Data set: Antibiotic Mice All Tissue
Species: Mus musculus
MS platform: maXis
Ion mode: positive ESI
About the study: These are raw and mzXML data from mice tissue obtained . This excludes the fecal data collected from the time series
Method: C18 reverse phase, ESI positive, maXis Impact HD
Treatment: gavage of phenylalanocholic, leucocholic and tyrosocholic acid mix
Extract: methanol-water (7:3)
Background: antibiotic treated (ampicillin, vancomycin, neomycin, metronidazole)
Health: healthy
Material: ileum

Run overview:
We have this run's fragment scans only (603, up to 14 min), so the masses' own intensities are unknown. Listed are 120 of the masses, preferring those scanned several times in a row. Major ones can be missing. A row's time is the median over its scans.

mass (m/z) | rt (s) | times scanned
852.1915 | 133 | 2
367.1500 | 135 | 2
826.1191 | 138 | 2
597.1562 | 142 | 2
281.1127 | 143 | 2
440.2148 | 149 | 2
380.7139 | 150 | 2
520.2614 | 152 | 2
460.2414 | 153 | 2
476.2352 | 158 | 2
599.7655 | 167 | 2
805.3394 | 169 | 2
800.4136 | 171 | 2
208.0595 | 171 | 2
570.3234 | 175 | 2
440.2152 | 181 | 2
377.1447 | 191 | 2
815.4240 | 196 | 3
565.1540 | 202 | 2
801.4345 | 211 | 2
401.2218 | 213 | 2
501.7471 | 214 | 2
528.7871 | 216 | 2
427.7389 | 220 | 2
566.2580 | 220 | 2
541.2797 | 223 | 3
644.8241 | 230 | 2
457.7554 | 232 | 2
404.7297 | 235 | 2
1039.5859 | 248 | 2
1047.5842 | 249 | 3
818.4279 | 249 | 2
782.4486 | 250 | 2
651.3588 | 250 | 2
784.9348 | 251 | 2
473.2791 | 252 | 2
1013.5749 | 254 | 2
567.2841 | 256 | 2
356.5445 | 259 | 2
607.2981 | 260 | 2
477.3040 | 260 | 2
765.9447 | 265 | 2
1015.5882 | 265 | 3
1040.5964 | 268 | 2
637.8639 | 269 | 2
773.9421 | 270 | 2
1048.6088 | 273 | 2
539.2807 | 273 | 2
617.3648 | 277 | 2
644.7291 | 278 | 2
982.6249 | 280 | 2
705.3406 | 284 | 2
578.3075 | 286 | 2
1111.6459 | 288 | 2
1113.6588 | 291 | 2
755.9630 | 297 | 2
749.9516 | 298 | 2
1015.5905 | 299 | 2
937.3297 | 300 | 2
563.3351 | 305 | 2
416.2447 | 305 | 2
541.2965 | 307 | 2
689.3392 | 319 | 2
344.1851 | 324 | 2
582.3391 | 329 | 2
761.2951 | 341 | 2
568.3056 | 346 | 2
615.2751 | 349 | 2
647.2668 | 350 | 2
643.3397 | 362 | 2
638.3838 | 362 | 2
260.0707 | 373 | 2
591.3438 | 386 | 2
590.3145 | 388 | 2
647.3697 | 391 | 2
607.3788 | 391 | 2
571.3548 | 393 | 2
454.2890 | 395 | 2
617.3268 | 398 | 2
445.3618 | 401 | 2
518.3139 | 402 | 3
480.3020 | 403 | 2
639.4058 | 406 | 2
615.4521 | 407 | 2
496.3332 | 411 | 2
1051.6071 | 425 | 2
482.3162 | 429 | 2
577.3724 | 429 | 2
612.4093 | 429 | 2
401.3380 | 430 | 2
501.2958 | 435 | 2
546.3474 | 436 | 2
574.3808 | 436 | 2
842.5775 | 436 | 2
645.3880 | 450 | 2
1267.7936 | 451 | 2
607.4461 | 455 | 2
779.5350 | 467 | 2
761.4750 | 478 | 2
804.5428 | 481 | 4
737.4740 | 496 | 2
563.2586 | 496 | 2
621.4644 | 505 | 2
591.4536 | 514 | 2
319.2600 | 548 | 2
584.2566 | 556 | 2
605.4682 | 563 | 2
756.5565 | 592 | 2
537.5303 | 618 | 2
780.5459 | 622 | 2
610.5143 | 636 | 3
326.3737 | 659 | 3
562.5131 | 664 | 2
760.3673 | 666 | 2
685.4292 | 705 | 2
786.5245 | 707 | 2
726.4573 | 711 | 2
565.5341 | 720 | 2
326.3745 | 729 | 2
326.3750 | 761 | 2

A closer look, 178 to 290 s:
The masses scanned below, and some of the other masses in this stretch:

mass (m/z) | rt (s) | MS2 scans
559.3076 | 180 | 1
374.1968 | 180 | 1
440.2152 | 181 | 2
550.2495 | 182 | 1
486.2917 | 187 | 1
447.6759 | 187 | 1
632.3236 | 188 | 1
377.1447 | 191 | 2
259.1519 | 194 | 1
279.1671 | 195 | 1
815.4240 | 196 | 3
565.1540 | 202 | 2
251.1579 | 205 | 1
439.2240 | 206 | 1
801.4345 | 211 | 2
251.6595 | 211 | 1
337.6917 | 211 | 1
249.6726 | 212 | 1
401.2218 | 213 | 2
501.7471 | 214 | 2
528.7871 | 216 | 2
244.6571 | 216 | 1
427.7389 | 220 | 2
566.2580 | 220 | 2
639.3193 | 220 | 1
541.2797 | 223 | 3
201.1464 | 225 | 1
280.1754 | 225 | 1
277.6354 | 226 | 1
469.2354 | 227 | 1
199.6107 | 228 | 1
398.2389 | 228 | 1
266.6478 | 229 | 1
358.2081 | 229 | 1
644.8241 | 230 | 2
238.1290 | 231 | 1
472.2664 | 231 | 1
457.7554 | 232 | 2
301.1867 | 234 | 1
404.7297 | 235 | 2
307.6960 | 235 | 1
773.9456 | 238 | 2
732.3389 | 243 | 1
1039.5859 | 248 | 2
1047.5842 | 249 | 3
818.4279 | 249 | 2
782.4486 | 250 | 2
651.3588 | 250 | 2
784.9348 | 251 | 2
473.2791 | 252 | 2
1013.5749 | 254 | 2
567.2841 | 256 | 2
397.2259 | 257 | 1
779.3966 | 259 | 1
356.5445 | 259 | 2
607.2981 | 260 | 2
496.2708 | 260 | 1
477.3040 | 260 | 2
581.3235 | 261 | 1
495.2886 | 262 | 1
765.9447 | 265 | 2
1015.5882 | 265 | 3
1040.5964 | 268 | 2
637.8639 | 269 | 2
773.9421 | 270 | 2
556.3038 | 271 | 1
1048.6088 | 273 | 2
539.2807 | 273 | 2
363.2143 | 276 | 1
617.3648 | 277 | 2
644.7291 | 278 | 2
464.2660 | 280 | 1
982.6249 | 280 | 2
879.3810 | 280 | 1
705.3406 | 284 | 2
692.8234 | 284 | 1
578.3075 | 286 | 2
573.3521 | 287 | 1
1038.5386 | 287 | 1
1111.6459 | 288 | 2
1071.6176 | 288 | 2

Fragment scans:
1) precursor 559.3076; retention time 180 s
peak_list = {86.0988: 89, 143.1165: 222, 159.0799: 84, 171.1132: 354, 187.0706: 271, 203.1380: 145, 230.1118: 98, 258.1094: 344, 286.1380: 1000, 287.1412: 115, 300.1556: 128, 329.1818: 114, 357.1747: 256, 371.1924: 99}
Likely formula C24H42N6O9 ([M+H]+, ion C24H43N6O9+).
Fragment ions: 159.0799 C11H11O+; 171.1132 C8H15N2O2+; 187.0706 C7H11N2O4+; 203.1380 C9H19N2O3+; 286.1380 C12H20N3O5+; 300.1556 C13H22N3O5+; 371.1924 C16H27N4O6+

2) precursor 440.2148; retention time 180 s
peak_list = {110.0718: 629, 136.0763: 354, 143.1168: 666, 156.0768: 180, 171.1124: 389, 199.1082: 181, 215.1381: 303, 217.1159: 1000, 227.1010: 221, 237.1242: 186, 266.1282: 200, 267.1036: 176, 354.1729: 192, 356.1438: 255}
By mass alone: 136.0763 C8H10NO+. Often a marker: 136.0763 (tyrosine immonium); isomers are possible.

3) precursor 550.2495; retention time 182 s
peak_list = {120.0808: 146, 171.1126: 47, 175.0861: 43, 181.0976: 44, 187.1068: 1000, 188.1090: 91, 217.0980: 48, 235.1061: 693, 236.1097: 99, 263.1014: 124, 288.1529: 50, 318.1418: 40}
Likely formula C25H35N5O9 ([M+H]+, ion C25H36N5O9+). Likely class: Polypeptides.
Fragment ions: 120.0808 C8H10N+; 171.1126 C8H15N2O2+; 175.0861 C10H11N2O+; 181.0976 C9H13N2O2+; 187.1068 C8H15N2O3+; 217.0980 C12H13N2O2+; 235.1061 C12H15N2O3+; 263.1014 C13H15N2O4+
Possible structures for C25H35N5O9 [M+H]+ (probability): 0.21 CC(NC(=O)C1CCCN1C(=O)C(NC(=O)C(Cc1ccccc1)NC(=O)C(N)CC(=O)O)C(C)O)C(=O)O (in silico); 0.79 none of these

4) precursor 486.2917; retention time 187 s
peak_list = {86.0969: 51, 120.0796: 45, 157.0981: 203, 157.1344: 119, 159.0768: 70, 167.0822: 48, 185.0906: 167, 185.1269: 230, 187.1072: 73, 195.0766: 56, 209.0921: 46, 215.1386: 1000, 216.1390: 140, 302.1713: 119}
Likely formula C22H39N5O7 ([M+H]+, ion C22H40N5O7+). Likely class: Polypeptides.
Fragment ions: 86.0969 C5H12N+; 120.0796 C8H10N+; 157.1344 C8H17N2O+; 159.0768 C6H11N2O3+; 167.0822 C8H11N2O2+; 187.1072 C8H15N2O3+; 195.0766 C9H11N2O3+; 209.0921 C10H13N2O3+; 215.1386 C10H19N2O3+; 302.1713 C13H24N3O5+
Possible structures for C22H39N5O7 [M+H]+ (probability): 0.09 CC(C)CC(N)C(=O)NC(C)C(=O)NC(CO)C(=O)N1CCCC1C(=O)NC(C(=O)O)C(C)C (in silico); 0.03 CC(C)CC(NC(=O)C(C)N)C(=O)NC(CO)C(=O)N1CCCC1C(=O)NC(C(=O)O)C(C)C (in silico); 0.88 none of these

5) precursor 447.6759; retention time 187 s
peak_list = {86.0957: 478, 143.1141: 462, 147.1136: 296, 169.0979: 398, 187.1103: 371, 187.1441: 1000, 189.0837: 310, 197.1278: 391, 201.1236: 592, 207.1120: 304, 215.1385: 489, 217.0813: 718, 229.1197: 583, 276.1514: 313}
By mass alone: 86.0957 C5H12N+. Often a marker: 86.0957 (leucine or isoleucine immonium); isomers are possible.

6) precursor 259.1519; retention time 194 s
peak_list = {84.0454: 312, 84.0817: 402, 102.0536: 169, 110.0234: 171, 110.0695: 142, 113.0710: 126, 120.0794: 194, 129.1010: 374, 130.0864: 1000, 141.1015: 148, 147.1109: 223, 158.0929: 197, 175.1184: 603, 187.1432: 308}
By mass alone: 113.0710 C5H9N2O+, 84.0817 C5H10N+, 84.0454 C4H6NO+. Often a marker: 84.0817 (lysine or pipecolate immonium), 84.0454 (glutamate or glutamine fragment); isomers are possible.

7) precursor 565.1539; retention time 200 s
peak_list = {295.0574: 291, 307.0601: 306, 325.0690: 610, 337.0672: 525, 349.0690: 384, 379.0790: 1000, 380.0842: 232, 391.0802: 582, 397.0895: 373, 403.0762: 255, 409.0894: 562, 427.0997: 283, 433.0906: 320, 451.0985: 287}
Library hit: Isoschaftoside; C26H28O14; [M+H]+; O=c1cc(-c2ccc(O)cc2)oc2c(C3OC(CO)C(O)C(O)C3O)c(O)c(C3OCC(O)C(O)C3O)c(O)c12.
Fragment ions: 295.0574 C17H11O5+; 307.0601 C18H11O5+; 325.0690 C18H13O6+; 397.0895 C21H17O8+; 427.0997 C22H19O9+; 433.0906 C24H17O8+; 451.0985 C24H19O9+

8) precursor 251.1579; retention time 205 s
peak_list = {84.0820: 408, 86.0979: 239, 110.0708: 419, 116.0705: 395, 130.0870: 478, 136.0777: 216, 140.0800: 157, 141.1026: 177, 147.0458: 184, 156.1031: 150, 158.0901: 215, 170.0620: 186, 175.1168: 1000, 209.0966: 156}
Unassigned.

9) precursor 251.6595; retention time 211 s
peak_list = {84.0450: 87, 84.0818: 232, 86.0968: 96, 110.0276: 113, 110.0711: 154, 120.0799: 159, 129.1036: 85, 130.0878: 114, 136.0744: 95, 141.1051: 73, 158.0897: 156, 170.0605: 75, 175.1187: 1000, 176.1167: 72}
Not annotated.

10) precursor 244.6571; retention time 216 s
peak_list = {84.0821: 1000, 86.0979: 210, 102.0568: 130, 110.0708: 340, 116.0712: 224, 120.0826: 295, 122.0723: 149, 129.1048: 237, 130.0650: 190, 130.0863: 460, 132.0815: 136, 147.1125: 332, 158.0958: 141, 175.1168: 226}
No confident match or formula.

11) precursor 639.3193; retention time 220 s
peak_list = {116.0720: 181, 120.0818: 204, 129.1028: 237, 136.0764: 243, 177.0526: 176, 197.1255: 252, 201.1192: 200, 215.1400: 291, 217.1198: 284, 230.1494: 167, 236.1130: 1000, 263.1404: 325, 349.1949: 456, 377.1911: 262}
C35H40FN8O3+ fits the precursor's mass; [M+H]+ of C35H39FN8O3. Structure not assigned.
Fragment ions: 120.0818 C5H11FNO+; 129.1028 C6H13N2O+; 230.1494 C10H20N3O3+

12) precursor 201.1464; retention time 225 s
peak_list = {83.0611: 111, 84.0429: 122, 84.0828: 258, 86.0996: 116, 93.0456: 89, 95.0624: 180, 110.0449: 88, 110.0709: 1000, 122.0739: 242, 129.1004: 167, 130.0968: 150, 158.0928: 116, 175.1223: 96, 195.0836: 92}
Unassigned.

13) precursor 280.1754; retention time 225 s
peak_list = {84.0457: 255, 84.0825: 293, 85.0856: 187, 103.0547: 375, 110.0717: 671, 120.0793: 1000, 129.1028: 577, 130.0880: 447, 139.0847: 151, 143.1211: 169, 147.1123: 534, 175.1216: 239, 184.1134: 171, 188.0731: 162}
By mass alone: 129.1028 C6H13N2O+, 103.0547 C8H7+.

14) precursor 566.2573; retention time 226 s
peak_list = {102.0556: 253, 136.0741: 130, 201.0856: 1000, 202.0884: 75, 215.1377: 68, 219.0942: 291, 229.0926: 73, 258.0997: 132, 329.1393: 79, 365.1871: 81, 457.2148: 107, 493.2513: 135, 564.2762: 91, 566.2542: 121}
By mass alone: 102.0556 C4H8NO2+.

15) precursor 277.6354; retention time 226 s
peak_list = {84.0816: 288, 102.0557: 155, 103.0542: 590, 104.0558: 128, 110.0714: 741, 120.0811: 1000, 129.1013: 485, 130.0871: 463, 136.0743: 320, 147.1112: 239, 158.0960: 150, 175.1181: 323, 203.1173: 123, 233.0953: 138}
Unassigned.

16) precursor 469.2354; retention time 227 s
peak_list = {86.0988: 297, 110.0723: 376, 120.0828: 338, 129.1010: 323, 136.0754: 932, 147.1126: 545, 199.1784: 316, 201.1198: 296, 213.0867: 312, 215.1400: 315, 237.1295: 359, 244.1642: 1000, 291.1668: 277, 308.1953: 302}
No annotation.

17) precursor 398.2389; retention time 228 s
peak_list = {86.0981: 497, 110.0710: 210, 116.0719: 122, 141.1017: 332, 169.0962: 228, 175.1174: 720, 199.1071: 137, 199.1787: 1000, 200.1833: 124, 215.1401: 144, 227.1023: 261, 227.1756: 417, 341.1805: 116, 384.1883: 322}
Not annotated.

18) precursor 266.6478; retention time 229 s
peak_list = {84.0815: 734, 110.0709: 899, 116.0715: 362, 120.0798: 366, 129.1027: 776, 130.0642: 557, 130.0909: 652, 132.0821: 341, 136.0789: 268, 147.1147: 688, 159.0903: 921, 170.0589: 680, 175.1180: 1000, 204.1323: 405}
Unassigned.

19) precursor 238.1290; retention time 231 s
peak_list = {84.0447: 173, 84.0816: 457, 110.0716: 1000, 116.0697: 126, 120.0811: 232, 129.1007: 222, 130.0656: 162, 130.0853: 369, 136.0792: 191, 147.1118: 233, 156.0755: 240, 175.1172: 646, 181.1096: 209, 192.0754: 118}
By mass alone: 147.1118 C6H15N2O2+, 116.0697 C5H10NO2+, 84.0816 C5H10N+. Often a marker: 84.0816 (lysine or pipecolate immonium); isomers are possible.

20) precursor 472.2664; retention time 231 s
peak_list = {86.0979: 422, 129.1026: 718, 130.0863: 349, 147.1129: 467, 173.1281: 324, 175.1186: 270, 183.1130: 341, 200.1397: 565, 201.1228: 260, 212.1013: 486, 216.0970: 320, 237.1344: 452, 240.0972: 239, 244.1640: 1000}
By mass alone: 129.1026 C6H13N2O+.

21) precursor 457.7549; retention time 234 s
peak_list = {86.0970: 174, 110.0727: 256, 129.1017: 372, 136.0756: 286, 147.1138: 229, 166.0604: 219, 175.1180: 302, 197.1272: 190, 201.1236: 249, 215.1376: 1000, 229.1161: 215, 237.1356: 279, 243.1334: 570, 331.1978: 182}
By mass alone: 86.0970 C5H12N+.

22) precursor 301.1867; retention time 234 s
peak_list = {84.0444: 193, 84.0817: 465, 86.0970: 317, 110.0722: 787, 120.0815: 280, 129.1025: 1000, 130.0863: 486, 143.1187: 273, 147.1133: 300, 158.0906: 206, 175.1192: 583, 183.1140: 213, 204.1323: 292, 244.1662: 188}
Tentative formulas, best first: C13H25N4O4+ 0.22. By mass alone: 143.1187 C7H15N2O+, 120.0815 C8H10N+, 86.0970 C5H12N+, 84.0817 C5H10N+, 84.0444 C4H6NO+. Often a marker: 120.0815 (phenylalanine immonium), 86.0970 (leucine or isoleucine immonium), 84.0817 (lysine or pipecolate immonium); isomers are possible.

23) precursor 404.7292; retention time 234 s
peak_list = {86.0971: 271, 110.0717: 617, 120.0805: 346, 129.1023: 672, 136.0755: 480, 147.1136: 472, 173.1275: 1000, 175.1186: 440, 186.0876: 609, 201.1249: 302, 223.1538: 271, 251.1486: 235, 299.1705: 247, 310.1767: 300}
By mass alone: 120.0805 C8H10N+, 86.0971 C5H12N+. Often a marker: 120.0805 (phenylalanine immonium), 86.0971 (leucine or isoleucine immonium); isomers are possible.

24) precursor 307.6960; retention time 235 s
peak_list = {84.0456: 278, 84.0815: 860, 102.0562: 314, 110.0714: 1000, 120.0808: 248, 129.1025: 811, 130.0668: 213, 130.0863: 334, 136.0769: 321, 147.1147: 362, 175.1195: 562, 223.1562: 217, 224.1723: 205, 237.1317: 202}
By mass alone: 84.0815 C5H10N+. Often a marker: 84.0815 (lysine or pipecolate immonium); isomers are possible.

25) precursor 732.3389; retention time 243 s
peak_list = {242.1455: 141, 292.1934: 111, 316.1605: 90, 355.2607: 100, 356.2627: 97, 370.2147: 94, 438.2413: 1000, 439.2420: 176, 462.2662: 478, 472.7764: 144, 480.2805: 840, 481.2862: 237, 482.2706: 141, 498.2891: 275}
Unassigned.

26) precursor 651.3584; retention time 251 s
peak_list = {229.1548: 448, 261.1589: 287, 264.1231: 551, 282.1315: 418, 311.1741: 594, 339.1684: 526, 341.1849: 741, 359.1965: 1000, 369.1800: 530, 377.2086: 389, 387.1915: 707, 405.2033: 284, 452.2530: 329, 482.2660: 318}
Likely formula C32H50N4O10 ([M+H]+, ion C32H51N4O10+). Likely class: Carboxylic acids and derivatives.
Fragment ions: 229.1548 C11H21N2O3+; 261.1589 C15H21N2O2+; 264.1231 C14H18NO4+; 311.1741 C19H23N2O2+; 339.1684 C20H23N2O3+; 341.1849 C20H25N2O3+; 359.1965 C20H27N2O4+; 369.1800 C21H25N2O4+; 377.2086 C20H29N2O5+; 387.1915 C21H27N2O5+; 405.2033 C21H29N2O6+
Possible structures for C32H50N4O10 [M+H]+ (probability): 0.18 CC(C)CC(NC(=O)C(Cc1ccccc1)NCC(=O)C(O)C(O)C(O)CO)C(=O)NC(CC(C)C)C(=O)N1CCCC1C(=O)O (in silico); 0.82 none of these

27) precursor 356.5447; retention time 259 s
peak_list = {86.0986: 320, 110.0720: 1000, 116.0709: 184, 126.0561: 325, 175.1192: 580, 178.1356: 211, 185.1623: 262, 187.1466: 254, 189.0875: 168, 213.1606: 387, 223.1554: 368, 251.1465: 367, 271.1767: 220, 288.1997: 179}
By mass alone: 116.0709 C5H10NO2+.

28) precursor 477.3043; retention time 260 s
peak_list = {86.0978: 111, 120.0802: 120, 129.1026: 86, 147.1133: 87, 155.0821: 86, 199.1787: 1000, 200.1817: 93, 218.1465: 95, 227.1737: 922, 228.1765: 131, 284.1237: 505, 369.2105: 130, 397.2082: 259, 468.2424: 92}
Likely formula C23H42N4O5 ([M+Na]+, ion C23H42N4NaO5+). Another ion of the same compound would help confirm this.
Fragment ions: 120.0802 C8H10N+; 129.1026 C6H13N2O+; 199.1787 C11H23N2O+; 284.1237 C12H18N3O5+

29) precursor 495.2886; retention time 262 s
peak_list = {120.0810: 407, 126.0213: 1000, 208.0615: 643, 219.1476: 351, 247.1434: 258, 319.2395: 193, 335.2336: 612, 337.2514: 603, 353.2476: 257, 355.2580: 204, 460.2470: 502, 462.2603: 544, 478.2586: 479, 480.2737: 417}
Tentative formulas, best first: C26H43N2O5S+ 0.77. Top candidate: [M+NH4]+ of C26H39NO5S. If C26H43N2O5S+: assigned ions: 478.2586 C26H40NO5S+, 460.2470 C26H38NO4S+, 355.2580 C19H35N2O4+, 247.1434 C14H19N2O2+, 219.1476 C13H19N2O+, 208.0615 C10H10NO4+, 126.0213 C2H8NO3S+, 120.0810 C8H10N+.

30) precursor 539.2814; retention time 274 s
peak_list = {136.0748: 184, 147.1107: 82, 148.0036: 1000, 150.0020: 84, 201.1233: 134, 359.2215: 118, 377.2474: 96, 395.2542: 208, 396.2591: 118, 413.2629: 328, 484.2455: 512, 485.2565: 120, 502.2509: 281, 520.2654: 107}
[M+Na]+ of C26H45NO7S; probably Taurocholic acid, CC(CCC(=O)NCCS(=O)(=O)O)C1CCC2C3C(O)CC4CC(O)CCC4(C)C3CC(O)C12C or a near isomer. The selected precursor is its M+1 isotope peak.

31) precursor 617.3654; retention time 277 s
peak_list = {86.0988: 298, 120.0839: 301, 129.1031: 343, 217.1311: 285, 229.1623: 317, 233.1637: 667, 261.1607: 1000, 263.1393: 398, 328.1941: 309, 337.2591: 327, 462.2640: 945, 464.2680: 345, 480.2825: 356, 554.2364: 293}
Likely formula C31H48N6O7 ([M+H]+, ion C31H49N6O7+). This scan alone may not settle the call.
Fragment ions: 129.1031 C6H13N2O+; 233.1637 C14H21N2O+; 261.1607 C15H21N2O2+; 263.1393 C14H19N2O3+; 464.2680 C28H36N2O4+•

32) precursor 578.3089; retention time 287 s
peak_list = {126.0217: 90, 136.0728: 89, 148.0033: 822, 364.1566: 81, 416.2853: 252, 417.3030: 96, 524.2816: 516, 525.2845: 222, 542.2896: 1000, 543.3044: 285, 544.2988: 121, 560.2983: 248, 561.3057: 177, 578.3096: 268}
Best ion formula, uncertain: C29H49NNaO7S+.
Fragment ions: 126.0217 C2H8NO3S+; 136.0728 C6H11NNaO+; 417.3030 C23H45O4S+; 560.2983 C29H47NNaO6S+ (loss of H2O); 561.3057 C29H48NNaO6S+•; 578.3096 C29H49NNaO7S+ (precursor)

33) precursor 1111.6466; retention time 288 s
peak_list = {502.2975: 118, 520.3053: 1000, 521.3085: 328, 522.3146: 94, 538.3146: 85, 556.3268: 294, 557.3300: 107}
Composition C58H99N2O14S2+; not identified further. Another ion of the same compound would help confirm this. Much of the strong signal is not assigned to this ion.

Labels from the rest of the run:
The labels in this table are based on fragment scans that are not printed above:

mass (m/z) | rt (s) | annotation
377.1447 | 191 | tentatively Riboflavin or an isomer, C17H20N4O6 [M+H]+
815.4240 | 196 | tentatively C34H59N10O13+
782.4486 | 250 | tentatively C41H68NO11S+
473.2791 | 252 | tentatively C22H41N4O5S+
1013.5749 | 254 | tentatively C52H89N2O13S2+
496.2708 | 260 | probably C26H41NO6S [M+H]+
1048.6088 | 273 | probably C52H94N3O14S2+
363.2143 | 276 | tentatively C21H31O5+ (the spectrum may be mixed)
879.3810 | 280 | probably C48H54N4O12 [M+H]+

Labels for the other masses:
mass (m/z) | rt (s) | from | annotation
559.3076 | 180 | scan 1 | probably C24H42N6O9 [M+H]+
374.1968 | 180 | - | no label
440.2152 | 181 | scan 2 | no label
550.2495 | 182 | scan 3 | probably C25H35N5O9 [M+H]+
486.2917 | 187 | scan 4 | probably C22H39N5O7 [M+H]+
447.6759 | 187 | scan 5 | no label
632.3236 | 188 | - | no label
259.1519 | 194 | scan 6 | no label
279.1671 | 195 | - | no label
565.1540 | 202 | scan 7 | putatively Isoschaftoside, C26H28O14 [M+H]+
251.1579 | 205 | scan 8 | no label
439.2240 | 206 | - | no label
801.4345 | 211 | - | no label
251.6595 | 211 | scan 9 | no label
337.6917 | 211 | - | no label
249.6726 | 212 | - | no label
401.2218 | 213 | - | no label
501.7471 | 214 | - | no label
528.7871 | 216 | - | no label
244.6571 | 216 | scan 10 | no label
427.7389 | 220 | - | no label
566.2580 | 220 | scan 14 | no label
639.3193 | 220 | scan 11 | probably C35H39FN8O3 [M+H]+
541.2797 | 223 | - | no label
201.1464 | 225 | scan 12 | no label
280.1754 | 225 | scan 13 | no label
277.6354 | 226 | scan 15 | no label
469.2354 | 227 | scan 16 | no label
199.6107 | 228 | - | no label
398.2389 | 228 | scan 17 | no label
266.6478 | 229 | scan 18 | no label
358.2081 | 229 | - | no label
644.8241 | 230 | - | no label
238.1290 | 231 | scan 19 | no label
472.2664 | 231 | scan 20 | no label
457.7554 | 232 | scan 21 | no label
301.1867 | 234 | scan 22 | no label
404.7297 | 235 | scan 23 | no label
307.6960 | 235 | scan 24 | no label
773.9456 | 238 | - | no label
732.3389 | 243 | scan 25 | no label
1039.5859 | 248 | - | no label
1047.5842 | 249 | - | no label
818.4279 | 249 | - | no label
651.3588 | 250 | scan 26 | probably C32H50N4O10 [M+H]+
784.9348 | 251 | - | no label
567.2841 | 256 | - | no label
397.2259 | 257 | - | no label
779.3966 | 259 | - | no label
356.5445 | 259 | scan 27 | no label
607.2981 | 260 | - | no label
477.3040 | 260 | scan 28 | probably C23H42N4O5 [M+Na]+
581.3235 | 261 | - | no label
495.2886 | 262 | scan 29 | no label
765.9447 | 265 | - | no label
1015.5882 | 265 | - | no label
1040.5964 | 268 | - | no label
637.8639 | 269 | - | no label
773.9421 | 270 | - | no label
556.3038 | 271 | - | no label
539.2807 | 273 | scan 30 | perhaps an isotope peak of C26H45NNaO7S+
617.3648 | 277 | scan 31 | probably C31H48N6O7 [M+H]+
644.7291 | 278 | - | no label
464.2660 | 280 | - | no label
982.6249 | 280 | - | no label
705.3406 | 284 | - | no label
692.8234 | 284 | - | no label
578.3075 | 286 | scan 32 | tentatively C29H49NNaO7S+
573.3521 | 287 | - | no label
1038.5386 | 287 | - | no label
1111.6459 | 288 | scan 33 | probably C58H99N2O14S2+ (the spectrum may be mixed)
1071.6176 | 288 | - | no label